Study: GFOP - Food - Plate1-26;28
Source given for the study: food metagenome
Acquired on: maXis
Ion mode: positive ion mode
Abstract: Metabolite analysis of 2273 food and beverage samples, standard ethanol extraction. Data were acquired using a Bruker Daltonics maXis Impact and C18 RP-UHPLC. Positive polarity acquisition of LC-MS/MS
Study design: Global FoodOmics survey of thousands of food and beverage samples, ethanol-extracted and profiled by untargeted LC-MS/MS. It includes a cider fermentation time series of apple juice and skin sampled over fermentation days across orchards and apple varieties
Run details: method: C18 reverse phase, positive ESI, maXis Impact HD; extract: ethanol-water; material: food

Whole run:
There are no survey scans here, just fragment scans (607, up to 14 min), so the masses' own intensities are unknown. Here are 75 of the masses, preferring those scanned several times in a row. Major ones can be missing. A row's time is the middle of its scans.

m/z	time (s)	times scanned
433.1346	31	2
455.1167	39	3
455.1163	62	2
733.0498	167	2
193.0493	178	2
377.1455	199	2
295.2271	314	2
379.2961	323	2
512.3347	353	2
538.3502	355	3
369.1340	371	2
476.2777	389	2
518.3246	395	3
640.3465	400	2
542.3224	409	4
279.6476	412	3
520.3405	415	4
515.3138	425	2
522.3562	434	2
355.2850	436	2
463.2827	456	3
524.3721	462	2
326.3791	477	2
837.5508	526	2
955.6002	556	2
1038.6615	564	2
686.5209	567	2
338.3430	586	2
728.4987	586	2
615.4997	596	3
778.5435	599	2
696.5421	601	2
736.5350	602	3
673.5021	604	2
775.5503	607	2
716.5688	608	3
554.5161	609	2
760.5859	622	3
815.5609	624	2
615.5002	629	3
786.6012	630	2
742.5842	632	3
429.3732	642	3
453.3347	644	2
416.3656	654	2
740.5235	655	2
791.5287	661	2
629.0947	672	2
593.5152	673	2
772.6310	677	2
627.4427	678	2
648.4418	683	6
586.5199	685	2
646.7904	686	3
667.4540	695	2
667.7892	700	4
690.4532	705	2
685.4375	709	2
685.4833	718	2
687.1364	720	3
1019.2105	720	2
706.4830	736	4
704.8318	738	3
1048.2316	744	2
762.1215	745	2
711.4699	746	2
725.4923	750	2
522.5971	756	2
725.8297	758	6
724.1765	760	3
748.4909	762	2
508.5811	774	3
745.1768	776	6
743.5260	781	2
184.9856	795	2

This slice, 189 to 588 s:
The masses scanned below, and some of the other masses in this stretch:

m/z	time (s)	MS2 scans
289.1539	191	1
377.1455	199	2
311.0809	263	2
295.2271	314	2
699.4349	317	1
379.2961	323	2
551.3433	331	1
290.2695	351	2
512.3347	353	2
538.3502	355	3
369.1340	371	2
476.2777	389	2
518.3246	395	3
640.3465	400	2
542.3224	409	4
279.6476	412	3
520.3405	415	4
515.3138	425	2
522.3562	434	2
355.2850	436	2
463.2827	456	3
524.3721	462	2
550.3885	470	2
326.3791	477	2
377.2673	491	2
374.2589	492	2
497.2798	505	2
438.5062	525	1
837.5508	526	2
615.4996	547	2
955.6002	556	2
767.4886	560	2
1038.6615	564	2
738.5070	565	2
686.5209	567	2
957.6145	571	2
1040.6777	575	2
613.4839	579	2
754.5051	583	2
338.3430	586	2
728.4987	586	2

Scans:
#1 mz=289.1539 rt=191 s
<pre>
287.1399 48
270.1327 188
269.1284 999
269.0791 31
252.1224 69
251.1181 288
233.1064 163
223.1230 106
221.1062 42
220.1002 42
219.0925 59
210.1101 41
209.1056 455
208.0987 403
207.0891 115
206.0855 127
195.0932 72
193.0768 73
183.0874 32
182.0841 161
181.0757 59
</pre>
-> Reads as calcium adduct ion (CaC10H25N4O3+).

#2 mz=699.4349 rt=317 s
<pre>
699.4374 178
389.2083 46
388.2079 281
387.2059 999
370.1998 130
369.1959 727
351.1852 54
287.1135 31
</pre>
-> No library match. Tentative formulas, best first: C36H64N2O9P+, score 0.09.

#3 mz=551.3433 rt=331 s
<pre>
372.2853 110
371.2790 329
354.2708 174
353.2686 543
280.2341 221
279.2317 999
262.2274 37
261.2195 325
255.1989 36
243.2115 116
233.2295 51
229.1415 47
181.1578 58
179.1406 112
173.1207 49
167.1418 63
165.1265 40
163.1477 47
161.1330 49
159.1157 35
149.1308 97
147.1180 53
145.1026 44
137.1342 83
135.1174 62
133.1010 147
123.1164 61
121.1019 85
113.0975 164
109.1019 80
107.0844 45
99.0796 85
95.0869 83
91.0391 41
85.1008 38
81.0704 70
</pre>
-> Peaks explained: 371.2790 C21H39O5+, 353.2686 C21H37O4+, 279.2317 C18H31O2+, 243.2115 C18H27+, 133.1010 C10H13+, 121.1019 C9H13+. Tentatively the lipid MGMG 18:1;O2 (C27H50O11, [M+H]+).

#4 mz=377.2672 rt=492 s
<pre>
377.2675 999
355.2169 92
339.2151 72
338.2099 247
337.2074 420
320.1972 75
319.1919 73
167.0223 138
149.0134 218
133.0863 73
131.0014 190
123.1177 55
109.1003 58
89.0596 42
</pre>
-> Best ion formula, uncertain: C21H38NaO4+. This scan alone may not settle the call. Much of the strong signal is not assigned to this ion.

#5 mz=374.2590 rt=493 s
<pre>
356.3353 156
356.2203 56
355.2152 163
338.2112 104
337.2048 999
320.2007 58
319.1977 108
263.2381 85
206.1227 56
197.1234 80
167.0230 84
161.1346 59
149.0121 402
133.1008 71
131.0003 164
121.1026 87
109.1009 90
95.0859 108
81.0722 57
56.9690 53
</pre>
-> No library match. No confident formula. Fragments with one fitting formula: 133.1008 C10H13+, 109.1009 C8H13+, 95.0859 C7H11+.

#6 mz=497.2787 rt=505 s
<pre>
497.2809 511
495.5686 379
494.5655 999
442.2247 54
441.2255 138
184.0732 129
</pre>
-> Ion formula C28H43NaO4P+; adduct and structure open. Another ion of the same compound would help confirm this. Much of the strong signal is not assigned to this ion.

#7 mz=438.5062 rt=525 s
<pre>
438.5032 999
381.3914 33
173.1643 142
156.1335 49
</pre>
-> Best ion formula, uncertain: C30H64N+. This scan alone may not settle the call.

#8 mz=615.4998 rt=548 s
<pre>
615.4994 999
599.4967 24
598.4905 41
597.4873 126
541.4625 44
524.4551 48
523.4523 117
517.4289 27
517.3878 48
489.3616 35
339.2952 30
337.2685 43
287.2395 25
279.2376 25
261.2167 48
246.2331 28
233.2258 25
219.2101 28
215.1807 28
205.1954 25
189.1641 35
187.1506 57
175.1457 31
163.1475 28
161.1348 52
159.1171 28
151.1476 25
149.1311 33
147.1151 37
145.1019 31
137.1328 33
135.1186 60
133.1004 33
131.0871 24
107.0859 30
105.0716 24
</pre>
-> Fragment formulas: 597.4873 C39H65O4+, 541.4625 C36H61O3+, 523.4523 C36H59O2+, 517.3878 C32H53O5+, 189.1641 C14H21+, 133.1004 C10H13+. Ion formula C39H67O5+; adduct and structure open.

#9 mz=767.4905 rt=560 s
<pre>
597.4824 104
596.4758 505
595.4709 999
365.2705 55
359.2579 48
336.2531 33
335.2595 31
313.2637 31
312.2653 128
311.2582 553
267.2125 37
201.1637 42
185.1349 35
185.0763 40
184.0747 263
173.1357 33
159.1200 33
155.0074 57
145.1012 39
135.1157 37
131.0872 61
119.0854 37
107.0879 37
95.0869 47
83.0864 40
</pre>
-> Assigned ions: 365.2705 C22H37O4+, 311.2582 C19H35O3+. Ion formula C42H72O10P+; adduct and structure open.

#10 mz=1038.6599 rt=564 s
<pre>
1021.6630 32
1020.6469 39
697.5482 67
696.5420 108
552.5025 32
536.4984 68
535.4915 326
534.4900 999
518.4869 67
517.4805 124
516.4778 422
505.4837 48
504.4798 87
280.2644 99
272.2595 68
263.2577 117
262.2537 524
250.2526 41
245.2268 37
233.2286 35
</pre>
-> Peaks explained: 696.5420 C40H74NO8+, 516.4778 C34H62NO2+, 504.4798 C33H62NO2+, 280.2644 C18H34NO+, 272.2595 C16H34NO2+, 262.2537 C18H32N+. C52H96NO19+; most likely C52H95NO19 as [M+H]+. No structure assigned. Much of the strong signal is not assigned to this ion.

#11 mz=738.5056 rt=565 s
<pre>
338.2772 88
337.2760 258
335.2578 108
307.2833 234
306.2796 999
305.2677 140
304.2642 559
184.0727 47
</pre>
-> Fragments: 306.2796 C20H36NO+, 304.2642 C20H34NO+. Best ion formula, uncertain: C41H73NO8P+. Likely class: Glycerophospholipids.

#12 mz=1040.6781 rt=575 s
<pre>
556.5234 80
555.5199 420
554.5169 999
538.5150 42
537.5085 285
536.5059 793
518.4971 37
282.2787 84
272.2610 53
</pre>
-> Best ion formula, uncertain: C52H98NO19+. Much of the strong signal is not assigned to this ion.

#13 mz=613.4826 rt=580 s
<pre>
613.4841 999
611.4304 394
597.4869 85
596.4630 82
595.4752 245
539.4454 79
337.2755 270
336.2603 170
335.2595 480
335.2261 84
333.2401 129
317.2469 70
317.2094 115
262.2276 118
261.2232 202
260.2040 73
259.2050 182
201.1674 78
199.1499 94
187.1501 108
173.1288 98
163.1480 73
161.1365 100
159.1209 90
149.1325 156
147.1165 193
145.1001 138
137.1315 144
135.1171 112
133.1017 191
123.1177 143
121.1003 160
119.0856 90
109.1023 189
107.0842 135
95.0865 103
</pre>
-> Ion formula C39H65O5+; adduct and structure open. This scan alone may not settle the call.

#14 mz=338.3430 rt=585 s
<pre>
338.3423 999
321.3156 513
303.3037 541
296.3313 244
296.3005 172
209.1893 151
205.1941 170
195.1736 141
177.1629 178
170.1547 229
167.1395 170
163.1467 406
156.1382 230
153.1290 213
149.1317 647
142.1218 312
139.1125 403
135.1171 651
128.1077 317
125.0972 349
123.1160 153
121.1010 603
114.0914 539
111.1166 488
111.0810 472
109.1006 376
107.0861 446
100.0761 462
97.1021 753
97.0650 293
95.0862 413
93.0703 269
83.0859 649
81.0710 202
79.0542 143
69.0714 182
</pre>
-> Fragment formulas: 135.1171 C10H15+, 97.1021 C7H13+. C22H44NO+; most likely C22H43NO as [M+H]+. No structure assigned. Likely class: Fatty Acyls.

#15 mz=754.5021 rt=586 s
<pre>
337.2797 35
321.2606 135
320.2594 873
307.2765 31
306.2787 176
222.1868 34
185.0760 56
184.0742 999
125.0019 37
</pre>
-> Peaks explained: 320.2594 C20H34NO2+, 306.2787 C20H36NO+, 184.0742 C5H15NO4P+. Tentatively the lipid PE 36:5;O (C41H72NO9P, [M+H]+).

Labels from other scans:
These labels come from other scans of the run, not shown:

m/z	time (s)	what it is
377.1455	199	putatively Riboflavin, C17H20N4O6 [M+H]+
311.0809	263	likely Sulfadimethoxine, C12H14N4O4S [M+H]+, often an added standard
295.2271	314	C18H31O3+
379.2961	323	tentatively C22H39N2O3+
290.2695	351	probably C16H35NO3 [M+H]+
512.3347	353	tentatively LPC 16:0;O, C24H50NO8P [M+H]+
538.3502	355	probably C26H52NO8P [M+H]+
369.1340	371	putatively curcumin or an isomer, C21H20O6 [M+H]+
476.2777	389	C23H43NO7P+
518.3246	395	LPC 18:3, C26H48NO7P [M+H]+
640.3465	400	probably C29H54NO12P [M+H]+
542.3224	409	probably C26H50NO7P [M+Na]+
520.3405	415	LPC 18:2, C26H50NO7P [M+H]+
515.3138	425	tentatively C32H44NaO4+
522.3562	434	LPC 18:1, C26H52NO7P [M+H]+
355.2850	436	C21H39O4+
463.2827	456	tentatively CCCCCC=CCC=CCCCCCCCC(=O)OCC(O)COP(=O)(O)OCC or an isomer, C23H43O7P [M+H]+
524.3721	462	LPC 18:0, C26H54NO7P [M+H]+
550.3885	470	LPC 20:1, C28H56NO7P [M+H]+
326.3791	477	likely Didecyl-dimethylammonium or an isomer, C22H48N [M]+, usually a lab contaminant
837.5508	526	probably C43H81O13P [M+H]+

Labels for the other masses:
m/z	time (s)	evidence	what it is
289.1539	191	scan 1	probably a calcium adduct ion
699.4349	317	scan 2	unknown
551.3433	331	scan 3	tentatively MGMG 18:1;O2, C27H50O11 [M+H]+
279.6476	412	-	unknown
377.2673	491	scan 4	tentatively C21H38NaO4+ (the spectrum may be mixed)
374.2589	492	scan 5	unknown
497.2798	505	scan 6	probably C28H43NaO4P+ (the spectrum may be mixed)
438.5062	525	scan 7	tentatively C30H64N+
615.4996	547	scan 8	probably C39H67O5+
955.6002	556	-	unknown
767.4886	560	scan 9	probably C42H72O10P+
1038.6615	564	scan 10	probably C52H95NO19 [M+H]+ (the spectrum may be mixed)
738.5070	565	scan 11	tentatively C41H73NO8P+
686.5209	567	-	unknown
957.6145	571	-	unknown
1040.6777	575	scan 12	tentatively C52H98NO19+ (the spectrum may be mixed)
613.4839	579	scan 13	probably C39H65O5+
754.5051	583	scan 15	tentatively PE 36:5;O, C41H72NO9P [M+H]+
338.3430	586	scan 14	probably C22H43NO [M+H]+
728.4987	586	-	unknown